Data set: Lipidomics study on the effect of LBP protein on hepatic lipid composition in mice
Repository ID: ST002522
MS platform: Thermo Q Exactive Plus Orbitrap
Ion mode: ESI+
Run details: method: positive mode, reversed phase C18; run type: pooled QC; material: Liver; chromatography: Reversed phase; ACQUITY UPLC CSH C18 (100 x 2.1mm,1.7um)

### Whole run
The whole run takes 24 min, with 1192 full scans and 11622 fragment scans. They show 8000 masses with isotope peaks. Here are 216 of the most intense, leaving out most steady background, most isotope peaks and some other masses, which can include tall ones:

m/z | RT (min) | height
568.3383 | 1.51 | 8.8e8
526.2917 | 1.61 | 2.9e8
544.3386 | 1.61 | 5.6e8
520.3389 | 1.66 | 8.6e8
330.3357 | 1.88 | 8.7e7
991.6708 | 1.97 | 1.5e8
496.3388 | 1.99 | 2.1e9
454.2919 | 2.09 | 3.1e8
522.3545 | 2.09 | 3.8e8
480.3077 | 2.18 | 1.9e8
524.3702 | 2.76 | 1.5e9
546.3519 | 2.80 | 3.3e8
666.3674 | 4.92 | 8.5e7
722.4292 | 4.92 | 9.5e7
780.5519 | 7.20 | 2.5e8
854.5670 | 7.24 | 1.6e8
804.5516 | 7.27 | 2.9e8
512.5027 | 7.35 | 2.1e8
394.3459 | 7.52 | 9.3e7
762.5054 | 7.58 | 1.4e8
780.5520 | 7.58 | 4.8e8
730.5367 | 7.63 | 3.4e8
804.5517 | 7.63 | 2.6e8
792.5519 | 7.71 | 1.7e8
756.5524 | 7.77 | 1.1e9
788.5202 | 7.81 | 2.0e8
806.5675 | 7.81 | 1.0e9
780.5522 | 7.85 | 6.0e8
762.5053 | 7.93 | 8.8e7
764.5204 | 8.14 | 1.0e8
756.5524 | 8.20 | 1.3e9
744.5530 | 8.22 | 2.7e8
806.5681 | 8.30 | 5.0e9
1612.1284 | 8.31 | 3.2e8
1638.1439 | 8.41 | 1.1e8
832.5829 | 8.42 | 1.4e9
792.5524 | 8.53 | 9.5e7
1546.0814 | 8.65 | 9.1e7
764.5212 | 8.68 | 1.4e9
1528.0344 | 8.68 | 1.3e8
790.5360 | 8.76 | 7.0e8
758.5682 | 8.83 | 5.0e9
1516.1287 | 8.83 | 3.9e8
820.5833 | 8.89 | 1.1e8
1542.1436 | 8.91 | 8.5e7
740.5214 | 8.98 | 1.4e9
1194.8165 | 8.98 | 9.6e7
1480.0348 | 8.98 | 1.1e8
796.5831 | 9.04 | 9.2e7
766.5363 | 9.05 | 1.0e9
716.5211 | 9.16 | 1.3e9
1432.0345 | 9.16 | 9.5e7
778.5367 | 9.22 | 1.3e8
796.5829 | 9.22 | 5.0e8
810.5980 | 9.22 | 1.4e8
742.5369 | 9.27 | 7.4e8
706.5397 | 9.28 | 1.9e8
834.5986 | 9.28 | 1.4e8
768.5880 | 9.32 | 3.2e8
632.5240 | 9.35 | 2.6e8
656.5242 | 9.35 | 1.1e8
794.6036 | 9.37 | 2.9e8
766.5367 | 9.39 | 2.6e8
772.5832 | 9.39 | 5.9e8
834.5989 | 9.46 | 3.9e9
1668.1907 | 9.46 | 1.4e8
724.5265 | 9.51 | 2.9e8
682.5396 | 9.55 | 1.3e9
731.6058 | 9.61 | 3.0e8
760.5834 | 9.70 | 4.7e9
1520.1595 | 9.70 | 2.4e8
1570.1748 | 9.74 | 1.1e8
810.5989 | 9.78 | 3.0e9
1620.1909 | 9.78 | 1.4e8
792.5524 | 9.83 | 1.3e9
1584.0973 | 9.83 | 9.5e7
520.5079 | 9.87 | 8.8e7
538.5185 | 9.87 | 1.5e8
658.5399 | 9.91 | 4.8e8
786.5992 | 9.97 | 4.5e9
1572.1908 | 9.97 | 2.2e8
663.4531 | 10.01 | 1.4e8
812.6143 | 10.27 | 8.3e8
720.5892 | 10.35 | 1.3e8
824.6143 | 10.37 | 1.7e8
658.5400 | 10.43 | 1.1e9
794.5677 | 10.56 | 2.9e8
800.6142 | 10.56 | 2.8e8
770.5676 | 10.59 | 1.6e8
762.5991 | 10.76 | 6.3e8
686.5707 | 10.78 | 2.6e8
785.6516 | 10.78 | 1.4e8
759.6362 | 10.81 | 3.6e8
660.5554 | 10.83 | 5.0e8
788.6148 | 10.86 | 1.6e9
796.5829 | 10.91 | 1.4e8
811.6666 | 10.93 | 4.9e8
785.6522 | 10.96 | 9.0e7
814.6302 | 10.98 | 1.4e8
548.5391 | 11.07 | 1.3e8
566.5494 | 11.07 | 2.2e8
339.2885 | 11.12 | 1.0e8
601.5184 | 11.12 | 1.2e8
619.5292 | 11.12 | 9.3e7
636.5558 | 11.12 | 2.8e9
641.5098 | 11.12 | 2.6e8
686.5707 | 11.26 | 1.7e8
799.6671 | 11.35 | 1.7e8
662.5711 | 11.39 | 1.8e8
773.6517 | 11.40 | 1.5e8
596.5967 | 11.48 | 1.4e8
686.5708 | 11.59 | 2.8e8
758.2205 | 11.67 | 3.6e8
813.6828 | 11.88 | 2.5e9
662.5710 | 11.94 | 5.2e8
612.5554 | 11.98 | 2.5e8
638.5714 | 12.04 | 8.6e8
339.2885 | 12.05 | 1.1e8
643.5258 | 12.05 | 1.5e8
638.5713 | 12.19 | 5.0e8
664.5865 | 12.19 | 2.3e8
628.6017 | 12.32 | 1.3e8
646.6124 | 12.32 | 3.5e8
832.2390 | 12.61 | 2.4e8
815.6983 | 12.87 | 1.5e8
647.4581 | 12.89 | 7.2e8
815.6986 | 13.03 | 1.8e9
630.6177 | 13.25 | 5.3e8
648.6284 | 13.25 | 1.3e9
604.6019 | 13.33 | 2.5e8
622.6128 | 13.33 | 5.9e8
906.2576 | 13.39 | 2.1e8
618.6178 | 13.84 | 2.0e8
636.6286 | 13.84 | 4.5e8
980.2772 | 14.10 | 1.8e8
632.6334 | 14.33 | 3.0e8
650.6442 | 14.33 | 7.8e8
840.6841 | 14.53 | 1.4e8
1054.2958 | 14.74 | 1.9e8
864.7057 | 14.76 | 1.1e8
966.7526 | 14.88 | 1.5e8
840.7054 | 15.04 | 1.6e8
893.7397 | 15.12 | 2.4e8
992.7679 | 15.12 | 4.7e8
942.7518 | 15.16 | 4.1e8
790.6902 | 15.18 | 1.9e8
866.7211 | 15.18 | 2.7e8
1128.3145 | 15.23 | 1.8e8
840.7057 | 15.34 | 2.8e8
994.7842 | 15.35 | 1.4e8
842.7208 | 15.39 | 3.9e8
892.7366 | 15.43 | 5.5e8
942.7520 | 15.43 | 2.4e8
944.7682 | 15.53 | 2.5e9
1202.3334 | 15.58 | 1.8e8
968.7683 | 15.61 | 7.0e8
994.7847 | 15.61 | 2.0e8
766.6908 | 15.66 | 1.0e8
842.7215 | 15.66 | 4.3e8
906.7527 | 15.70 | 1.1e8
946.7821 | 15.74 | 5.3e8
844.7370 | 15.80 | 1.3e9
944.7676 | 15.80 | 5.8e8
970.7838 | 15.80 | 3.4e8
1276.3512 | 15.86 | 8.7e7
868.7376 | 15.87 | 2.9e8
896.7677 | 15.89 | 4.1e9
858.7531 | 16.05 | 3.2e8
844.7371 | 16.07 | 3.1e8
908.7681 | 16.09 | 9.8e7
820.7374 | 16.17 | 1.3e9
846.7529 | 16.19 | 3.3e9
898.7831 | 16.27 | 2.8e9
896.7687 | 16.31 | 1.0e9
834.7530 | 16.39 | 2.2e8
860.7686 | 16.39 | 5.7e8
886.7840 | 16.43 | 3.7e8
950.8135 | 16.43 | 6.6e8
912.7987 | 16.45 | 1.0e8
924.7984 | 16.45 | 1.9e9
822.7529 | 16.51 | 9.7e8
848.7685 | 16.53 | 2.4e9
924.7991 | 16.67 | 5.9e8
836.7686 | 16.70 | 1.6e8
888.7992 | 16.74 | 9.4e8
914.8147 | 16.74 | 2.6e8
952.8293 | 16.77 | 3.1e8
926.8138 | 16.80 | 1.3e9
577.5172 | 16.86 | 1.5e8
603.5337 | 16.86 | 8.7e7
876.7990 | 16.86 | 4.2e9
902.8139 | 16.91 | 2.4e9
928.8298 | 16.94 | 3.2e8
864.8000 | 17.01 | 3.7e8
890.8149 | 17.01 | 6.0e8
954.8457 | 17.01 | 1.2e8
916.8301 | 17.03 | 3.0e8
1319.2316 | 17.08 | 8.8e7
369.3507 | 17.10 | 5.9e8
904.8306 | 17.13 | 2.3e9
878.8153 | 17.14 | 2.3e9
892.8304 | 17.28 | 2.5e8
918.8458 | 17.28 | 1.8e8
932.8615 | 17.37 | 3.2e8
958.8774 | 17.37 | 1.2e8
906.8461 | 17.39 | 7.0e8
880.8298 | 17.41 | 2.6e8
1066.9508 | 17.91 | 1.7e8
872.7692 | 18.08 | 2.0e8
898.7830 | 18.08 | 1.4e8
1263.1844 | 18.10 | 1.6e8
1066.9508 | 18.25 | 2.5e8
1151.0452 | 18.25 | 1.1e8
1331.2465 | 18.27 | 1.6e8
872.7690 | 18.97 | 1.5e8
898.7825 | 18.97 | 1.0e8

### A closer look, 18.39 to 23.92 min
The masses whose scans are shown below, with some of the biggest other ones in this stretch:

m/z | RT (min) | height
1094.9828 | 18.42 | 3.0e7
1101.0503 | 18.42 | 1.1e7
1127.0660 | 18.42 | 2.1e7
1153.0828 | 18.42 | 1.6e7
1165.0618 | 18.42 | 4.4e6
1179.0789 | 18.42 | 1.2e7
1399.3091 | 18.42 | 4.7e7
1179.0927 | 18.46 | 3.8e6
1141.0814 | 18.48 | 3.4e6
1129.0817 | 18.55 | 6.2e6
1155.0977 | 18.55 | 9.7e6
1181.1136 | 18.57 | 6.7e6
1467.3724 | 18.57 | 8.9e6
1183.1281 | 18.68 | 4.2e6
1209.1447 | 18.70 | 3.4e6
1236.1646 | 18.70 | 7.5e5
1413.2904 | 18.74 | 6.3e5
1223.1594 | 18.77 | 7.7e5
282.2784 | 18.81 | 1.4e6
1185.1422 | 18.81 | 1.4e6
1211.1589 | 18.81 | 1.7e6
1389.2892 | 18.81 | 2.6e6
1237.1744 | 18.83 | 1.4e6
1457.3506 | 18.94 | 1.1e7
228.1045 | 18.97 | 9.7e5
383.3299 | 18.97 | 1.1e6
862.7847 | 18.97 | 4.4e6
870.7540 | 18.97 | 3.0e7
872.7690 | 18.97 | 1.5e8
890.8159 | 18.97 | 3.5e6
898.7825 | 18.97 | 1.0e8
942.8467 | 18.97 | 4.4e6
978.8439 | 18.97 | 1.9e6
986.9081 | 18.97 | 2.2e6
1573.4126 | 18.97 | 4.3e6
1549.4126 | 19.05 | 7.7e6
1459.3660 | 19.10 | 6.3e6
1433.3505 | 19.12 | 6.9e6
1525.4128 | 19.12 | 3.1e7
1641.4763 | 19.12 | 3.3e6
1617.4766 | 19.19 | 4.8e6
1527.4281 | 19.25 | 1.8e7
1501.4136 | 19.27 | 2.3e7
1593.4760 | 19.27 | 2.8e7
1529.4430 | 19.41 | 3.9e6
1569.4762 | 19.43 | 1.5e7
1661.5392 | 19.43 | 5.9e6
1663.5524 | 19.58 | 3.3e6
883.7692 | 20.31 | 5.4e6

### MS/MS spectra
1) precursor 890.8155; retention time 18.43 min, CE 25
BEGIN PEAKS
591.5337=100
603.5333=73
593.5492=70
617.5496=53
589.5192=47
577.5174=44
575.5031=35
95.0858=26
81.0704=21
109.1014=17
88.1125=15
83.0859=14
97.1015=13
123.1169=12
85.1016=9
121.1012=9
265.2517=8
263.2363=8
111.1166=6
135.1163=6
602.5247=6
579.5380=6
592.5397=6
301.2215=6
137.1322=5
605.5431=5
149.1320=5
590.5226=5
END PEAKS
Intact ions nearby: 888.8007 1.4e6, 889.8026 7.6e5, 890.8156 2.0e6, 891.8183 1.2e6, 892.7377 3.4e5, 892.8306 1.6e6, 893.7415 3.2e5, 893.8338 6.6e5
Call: The ion is C56H108NO6+. Estimated probability 1.00.
Fragment ions:
- 81.0704 = C6H9+
- 83.0859 = C6H11+
- 85.1016 = C6H13+
- 95.0858 = C7H11+
- 97.1015 = C7H13+
- 109.1014 = C8H13+
- 111.1166 = C8H15+
- 121.1012 = C9H13+
- 123.1169 = C9H15+
- 135.1163 = C10H15+
- 137.1322 = C10H17+
- 149.1320 = C11H17+
- 263.2363 = C18H31O+
- 575.5031 = C37H67O4+
- 579.5380 = C37H71O4+
- 589.5192 = C38H69O4+
- 591.5337 = C38H71O4+
- 593.5492 = C38H73O4+
- 603.5333 = C39H71O4+
- 617.5496 = C40H73O4+

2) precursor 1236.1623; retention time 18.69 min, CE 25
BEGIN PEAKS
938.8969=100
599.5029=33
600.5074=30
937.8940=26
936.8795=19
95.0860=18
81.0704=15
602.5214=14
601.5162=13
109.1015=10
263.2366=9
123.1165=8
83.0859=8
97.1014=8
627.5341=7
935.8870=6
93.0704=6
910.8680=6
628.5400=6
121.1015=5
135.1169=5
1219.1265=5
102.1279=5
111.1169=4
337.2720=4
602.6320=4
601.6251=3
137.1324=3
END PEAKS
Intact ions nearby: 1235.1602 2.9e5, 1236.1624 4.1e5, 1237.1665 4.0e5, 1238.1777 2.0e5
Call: By mass alone: 135.1169 C10H15+, 123.1165 C9H15+, 121.1015 C9H13+, 109.1015 C8H13+, 97.1014 C7H13+, 95.0860 C7H11+, 93.0704 C7H9+, 83.0859 C6H11+, 81.0704 C6H9+.

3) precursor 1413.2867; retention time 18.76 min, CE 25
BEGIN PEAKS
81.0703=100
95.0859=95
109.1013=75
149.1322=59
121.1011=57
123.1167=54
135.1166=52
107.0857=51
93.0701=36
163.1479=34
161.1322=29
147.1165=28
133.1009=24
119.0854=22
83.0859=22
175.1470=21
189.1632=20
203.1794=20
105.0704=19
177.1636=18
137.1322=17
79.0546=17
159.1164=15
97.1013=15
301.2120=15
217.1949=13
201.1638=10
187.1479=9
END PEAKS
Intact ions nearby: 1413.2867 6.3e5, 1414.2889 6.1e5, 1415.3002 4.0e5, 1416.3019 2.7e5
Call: By mass alone: 163.1479 C12H19+, 161.1322 C12H17+, 159.1164 C12H15+, 149.1322 C11H17+, 147.1165 C11H15+, 137.1322 C10H17+, 135.1166 C10H15+, 133.1009 C10H13+, 123.1167 C9H15+, 121.1011 C9H13+, 119.0854 C9H11+, 109.1013 C8H13+, 107.0857 C8H11+, 105.0704 C8H9+, 97.1013 C7H13+, 95.0859 C7H11+, 93.0701 C7H9+, 83.0859 C6H11+, 81.0703 C6H9+, 79.0546 C6H7+.

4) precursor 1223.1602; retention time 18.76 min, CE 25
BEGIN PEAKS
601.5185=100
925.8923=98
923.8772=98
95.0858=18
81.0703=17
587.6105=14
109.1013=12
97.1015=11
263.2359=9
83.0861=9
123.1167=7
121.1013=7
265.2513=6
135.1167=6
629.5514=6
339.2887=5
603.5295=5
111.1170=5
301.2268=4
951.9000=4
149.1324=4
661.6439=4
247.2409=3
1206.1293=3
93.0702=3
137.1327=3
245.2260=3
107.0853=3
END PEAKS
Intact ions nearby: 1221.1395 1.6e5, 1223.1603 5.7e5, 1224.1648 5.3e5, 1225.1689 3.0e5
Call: By mass alone: 135.1167 C10H15+, 123.1167 C9H15+, 121.1013 C9H13+, 109.1013 C8H13+, 97.1015 C7H13+, 95.0858 C7H11+, 83.0861 C6H11+, 81.0703 C6H9+.

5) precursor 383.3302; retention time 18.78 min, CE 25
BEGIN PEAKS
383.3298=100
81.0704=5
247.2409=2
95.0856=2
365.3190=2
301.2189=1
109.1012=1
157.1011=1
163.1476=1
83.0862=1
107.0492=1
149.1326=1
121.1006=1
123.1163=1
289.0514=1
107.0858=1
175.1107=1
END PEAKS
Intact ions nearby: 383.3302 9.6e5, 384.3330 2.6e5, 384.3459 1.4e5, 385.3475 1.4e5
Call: Ion C27H43O+, likely [M+H]+ of C27H42O; structure open. Estimated probability 0.79.
Chance of each structure:
- 3,5-cholestadien-7-one, CC(C)CCCC(C)C1CCC2C3C(=O)C=C4C=CCCC4(C)C3CCC12C as [M+H]+: 0.51
- CC(C)CCCC(C)C1CCC2C3=CC=C4CC(=O)CCC4(C)C3CCC21C as [M+H]+: 0.13
- 7-Oxocholesterol, CC(C)CCCC(C)C1CCC2C3C(=O)C=C4CC(O)CCC4(C)C3CCC12C as [M+H-H2O]+: 0.04
- CC(C)CCCC(C)C1CCC2C3C(C=O)=C4C=CCCC4(C)C3CCC12C as [M+H]+: 0.04
- not listed: 0.28
Fragment ions:
- 81.0704 = C6H9+
- 83.0862 = C6H11+
- 95.0856 = C7H11+
- 107.0492 = C7H7O+
- 107.0858 = C8H11+
- 109.1012 = C8H13+
- 121.1006 = C9H13+
- 123.1163 = C9H15+
- 149.1326 = C11H17+
- 157.1011 = C12H13+
- 163.1476 = C12H19+
- 383.3298 = C27H43O+ (precursor)

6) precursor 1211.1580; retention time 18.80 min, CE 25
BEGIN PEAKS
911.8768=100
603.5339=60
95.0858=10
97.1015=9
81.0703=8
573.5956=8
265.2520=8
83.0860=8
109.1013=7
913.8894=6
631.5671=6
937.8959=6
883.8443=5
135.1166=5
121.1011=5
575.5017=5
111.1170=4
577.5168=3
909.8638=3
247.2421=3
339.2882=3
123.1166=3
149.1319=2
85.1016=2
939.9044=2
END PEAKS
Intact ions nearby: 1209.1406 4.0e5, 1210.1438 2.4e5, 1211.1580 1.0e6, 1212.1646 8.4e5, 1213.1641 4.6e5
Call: Ion formula probably C79H152NO6+. Estimated probability 0.51.
Fragment ions:
- 81.0703 = C6H9+
- 83.0860 = C6H11+
- 95.0858 = C7H11+
- 97.1015 = C7H13+
- 109.1013 = C8H13+
- 111.1170 = C8H15+
- 121.1011 = C9H13+
- 135.1166 = C10H15+
- 265.2520 = C18H33O+
- 911.8768 = C61H115O4+
- 937.8959 = C63H117O4+

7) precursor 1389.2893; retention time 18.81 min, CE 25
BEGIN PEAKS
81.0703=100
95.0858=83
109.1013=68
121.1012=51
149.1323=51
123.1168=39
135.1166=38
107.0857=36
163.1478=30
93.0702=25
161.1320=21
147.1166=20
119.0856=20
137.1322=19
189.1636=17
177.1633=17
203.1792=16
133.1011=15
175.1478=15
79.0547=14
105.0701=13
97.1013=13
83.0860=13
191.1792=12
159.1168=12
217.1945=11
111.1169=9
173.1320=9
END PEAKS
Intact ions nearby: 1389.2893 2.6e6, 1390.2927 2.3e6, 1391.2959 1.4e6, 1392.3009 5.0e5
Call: By mass alone: 163.1478 C12H19+, 161.1320 C12H17+, 159.1168 C12H15+, 149.1323 C11H17+, 147.1166 C11H15+, 137.1322 C10H17+, 135.1166 C10H15+, 133.1011 C10H13+, 123.1168 C9H15+, 121.1012 C9H13+, 119.0856 C9H11+, 111.1169 C8H15+, 109.1013 C8H13+, 107.0857 C8H11+, 105.0701 C8H9+, 97.1013 C7H13+, 95.0858 C7H11+, 93.0702 C7H9+, 83.0860 C6H11+, 81.0703 C6H9+, 79.0547 C6H7+.

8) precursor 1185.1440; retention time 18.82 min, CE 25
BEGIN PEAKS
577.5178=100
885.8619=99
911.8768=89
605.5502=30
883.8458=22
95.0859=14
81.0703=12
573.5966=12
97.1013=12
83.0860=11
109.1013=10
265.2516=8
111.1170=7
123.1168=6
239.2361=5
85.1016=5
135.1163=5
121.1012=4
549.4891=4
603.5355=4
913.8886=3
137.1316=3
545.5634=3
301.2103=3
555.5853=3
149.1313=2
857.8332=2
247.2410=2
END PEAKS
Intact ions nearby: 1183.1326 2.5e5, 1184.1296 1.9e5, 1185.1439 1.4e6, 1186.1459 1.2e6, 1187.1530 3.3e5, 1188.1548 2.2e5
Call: Ion formula probably C77H150NO6+. Estimated probability 0.86.
Fragment ions:
- 81.0703 = C6H9+
- 83.0860 = C6H11+
- 85.1016 = C6H13+
- 95.0859 = C7H11+
- 97.1013 = C7H13+
- 109.1013 = C8H13+
- 111.1170 = C8H15+
- 121.1012 = C9H13+
- 123.1168 = C9H15+
- 135.1163 = C10H15+
- 883.8458 = C59H111O4+
- 885.8619 = C59H113O4+
- 911.8768 = C61H115O4+

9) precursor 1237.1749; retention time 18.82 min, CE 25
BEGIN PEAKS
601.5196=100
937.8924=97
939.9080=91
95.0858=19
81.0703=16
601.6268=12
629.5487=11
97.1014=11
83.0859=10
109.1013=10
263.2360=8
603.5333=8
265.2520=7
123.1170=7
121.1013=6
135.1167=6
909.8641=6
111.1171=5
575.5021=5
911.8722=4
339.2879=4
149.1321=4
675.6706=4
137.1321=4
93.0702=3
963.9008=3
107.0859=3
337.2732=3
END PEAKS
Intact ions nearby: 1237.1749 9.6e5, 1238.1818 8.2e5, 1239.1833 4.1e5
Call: By mass alone: 135.1167 C10H15+, 123.1170 C9H15+, 121.1013 C9H13+, 111.1171 C8H15+, 109.1013 C8H13+, 97.1014 C7H13+, 95.0858 C7H11+, 83.0859 C6H11+, 81.0703 C6H9+.

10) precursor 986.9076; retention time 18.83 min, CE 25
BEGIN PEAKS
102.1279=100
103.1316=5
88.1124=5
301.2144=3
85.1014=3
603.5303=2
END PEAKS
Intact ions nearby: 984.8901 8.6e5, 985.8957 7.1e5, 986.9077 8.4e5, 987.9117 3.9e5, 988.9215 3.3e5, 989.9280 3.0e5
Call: Ion formula probably C63H120NO6+. A better scan would help confirm this. Estimated probability 0.82.

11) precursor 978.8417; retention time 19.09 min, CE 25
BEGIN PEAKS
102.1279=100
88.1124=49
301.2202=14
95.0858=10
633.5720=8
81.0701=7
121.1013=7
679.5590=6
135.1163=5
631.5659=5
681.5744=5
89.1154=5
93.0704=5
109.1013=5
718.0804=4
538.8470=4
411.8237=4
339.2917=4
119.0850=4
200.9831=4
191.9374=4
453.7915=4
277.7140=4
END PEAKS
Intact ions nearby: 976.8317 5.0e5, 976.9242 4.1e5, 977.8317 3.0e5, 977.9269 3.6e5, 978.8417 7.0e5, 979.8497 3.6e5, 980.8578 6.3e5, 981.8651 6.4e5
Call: By mass alone: 121.1013 C9H13+, 102.1279 C6H16N+, 95.0858 C7H11+, 88.1124 C5H14N+, 81.0701 C6H9+.

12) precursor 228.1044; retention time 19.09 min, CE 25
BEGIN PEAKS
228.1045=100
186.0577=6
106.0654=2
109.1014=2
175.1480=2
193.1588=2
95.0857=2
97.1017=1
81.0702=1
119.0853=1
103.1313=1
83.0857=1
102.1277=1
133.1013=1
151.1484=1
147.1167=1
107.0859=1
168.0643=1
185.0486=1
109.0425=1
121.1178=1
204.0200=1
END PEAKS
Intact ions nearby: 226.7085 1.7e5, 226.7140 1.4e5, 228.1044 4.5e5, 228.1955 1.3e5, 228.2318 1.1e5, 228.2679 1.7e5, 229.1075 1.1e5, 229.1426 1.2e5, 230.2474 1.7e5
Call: Losses from the precursor: C3H6 to 186.0577. By mass alone: 147.1167 C11H15+, 133.1013 C10H13+, 119.0853 C9H11+, 109.1014 C8H13+, 107.0859 C8H11+, 106.0654 C7H8N+, 102.1277 C6H16N+, 97.1017 C7H13+, 95.0857 C7H11+, 83.0857 C6H11+, 81.0702 C6H9+.

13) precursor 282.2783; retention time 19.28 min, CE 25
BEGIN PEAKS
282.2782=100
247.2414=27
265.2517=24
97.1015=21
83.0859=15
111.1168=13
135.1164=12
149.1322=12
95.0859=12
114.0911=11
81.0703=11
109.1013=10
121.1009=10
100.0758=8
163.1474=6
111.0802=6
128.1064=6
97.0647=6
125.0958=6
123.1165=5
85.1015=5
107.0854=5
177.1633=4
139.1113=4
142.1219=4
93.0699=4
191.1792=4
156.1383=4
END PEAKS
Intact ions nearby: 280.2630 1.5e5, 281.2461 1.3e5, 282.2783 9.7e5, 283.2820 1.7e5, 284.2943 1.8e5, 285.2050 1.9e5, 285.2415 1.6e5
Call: Tentatively the lipid FA 18:1 amide (C18H35NO, [M+H]+). Estimated probability 0.64.
Fragment ions:
- 81.0703 = C6H9+
- 83.0859 = C6H11+
- 85.1015 = C6H13+
- 93.0699 = C7H9+
- 95.0859 = C7H11+
- 97.0647 = C6H9O+
- 97.1015 = C7H13+
- 100.0758 = C5H10NO+
- 107.0854 = C8H11+
- 109.1013 = C8H13+
- 111.0802 = C7H11O+
- 111.1168 = C8H15+
- 114.0911 = C6H12NO+
- 121.1009 = C9H13+
- 123.1165 = C9H15+
- 125.0958 = C8H13O+
- 128.1064 = C7H14NO+
- 135.1164 = C10H15+
- 139.1113 = C9H15O+
- 142.1219 = C8H16NO+
- 149.1322 = C11H17+
- 156.1383 = C9H18NO+
- 247.2414 = C18H31+ loss of H2O + NH3
- 282.2782 = C18H36NO+ (precursor)

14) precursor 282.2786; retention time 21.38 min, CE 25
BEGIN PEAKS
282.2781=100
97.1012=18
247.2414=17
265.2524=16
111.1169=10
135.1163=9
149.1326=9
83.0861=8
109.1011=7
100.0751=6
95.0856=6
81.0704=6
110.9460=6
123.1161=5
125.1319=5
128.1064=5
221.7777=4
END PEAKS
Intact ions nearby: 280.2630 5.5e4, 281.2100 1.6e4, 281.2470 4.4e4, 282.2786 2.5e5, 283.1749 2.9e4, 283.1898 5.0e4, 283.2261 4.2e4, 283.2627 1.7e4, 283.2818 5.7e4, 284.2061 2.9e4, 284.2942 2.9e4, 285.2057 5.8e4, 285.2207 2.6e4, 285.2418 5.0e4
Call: Tentatively the lipid FA 18:1 amide (C18H35NO, [M+H]+). Estimated probability 0.53.
Fragment ions:
- 81.0704 = C6H9+
- 83.0861 = C6H11+
- 95.0856 = C7H11+
- 97.1012 = C7H13+
- 100.0751 = C5H10NO+
- 109.1011 = C8H13+
- 111.1169 = C8H15+
- 123.1161 = C9H15+
- 125.1319 = C9H17+
- 128.1064 = C7H14NO+
- 135.1163 = C10H15+
- 149.1326 = C11H17+
- 247.2414 = C18H31+ loss of H2O + NH3
- 265.2524 = C18H33O+ loss of NH3
- 282.2781 = C18H36NO+ (precursor)

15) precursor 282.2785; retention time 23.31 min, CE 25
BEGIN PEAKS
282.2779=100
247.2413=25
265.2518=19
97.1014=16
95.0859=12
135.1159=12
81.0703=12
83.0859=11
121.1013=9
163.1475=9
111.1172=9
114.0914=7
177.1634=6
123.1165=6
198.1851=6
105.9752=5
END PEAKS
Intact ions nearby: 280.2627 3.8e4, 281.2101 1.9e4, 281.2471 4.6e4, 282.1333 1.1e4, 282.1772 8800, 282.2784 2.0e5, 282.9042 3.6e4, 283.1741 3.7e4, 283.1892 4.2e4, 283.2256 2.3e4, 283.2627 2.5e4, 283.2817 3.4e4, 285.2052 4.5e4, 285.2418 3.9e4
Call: Losses from the precursor: H2O + NH3 to 247.2413. By mass alone: 123.1165 C9H15+, 114.0914 C6H12NO+, 111.1172 C8H15+, 97.1014 C7H13+, 95.0859 C7H11+, 83.0859 C6H11+, 81.0703 C6H9+.

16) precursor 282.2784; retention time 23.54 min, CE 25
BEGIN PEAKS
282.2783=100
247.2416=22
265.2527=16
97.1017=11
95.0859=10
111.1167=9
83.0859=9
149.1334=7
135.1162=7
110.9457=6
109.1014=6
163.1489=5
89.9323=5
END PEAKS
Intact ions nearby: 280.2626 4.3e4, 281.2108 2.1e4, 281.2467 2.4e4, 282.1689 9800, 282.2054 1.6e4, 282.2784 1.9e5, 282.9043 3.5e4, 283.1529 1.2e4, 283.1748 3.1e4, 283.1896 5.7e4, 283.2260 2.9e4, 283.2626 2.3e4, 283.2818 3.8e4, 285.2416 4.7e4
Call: The ion is C18H36NO+. Estimated probability 1.00.
Fragment ions:
- 83.0859 = C6H11+
- 95.0859 = C7H11+
- 97.1017 = C7H13+
- 109.1014 = C8H13+
- 111.1167 = C8H15+
- 135.1162 = C10H15+
- 149.1334 = C11H17+
- 247.2416 = C18H31+ loss of H2O + NH3
- 265.2527 = C18H33O+ loss of NH3
- 282.2783 = C18H36NO+ (precursor)

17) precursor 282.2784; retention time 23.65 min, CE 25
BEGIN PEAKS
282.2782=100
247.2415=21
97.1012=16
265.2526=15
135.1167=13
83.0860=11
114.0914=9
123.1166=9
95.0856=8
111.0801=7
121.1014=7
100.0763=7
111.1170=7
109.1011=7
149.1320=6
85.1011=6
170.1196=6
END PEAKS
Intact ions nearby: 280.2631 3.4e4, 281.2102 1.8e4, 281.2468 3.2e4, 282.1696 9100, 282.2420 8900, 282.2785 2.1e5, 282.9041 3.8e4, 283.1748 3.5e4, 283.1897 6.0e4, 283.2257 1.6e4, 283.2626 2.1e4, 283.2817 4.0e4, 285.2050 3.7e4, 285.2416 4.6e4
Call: C18H35NO, [M+H]+: FA 18:1 amide or an isomer (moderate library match).
Fragment ions:
- 83.0860 = C6H11+
- 95.0856 = C7H11+
- 97.1012 = C7H13+
- 111.1170 = C8H15+
- 114.0914 = C6H12NO+
- 135.1167 = C10H15+
- 149.1320 = C11H17+
- 247.2415 = C18H31+ loss of H2O + NH3
- 265.2526 = C18H33O+ loss of NH3
- 282.2782 = C18H36NO+ (precursor)

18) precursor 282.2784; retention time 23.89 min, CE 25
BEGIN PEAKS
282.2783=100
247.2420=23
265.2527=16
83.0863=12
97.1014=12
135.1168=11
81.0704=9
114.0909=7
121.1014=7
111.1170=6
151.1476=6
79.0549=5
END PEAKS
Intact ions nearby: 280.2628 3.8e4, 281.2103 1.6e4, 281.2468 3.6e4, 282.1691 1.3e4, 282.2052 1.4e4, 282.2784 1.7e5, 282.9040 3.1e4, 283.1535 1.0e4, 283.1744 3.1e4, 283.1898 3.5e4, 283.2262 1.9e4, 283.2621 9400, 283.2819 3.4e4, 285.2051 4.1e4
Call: Ion C18H36NO+, likely [M+H]+ of C18H35NO; structure open. Estimated probability 0.99.
Fragment ions:
- 79.0549 = C6H7+
- 81.0704 = C6H9+
- 83.0863 = C6H11+
- 97.1014 = C7H13+
- 111.1170 = C8H15+
- 114.0909 = C6H12NO+
- 121.1014 = C9H13+
- 135.1168 = C10H15+
- 151.1476 = C11H19+
- 247.2420 = C18H31+ loss of H2O + NH3
- 265.2527 = C18H33O+ loss of NH3
- 282.2783 = C18H36NO+ (precursor)

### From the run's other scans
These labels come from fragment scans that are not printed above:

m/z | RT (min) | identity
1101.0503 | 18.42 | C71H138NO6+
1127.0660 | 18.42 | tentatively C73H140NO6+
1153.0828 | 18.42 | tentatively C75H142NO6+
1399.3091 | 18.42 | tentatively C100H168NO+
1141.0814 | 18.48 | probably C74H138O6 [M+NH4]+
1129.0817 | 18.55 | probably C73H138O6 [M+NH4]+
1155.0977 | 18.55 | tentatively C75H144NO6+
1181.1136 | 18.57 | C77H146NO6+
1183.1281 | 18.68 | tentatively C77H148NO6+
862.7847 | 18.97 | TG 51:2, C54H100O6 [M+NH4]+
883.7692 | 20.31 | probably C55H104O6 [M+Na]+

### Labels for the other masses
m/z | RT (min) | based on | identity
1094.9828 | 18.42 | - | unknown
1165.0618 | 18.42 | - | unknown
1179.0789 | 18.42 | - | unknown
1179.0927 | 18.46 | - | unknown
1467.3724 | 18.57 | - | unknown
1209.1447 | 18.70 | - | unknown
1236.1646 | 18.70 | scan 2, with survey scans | probably an isotope peak of 1235.1562
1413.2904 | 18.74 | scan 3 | unknown
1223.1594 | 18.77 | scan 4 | unknown
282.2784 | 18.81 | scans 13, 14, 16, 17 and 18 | tentatively FA 18:1 amide, C18H35NO [M+H]+, usually a lab contaminant
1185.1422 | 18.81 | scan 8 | tentatively C77H150NO6+
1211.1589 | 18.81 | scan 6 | tentatively C79H152NO6+
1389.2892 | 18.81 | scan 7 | unknown
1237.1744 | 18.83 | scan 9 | unknown
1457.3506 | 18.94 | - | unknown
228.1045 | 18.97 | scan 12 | unknown
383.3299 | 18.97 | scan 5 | probably C27H42O [M+H]+
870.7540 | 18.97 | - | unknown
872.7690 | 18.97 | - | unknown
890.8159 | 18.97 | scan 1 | C56H108NO6+
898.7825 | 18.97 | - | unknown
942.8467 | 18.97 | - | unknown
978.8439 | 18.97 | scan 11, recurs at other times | unknown (perhaps background, or a peak's tail)
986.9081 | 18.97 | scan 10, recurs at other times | tentatively C63H120NO6+ (perhaps background, or a peak's tail)
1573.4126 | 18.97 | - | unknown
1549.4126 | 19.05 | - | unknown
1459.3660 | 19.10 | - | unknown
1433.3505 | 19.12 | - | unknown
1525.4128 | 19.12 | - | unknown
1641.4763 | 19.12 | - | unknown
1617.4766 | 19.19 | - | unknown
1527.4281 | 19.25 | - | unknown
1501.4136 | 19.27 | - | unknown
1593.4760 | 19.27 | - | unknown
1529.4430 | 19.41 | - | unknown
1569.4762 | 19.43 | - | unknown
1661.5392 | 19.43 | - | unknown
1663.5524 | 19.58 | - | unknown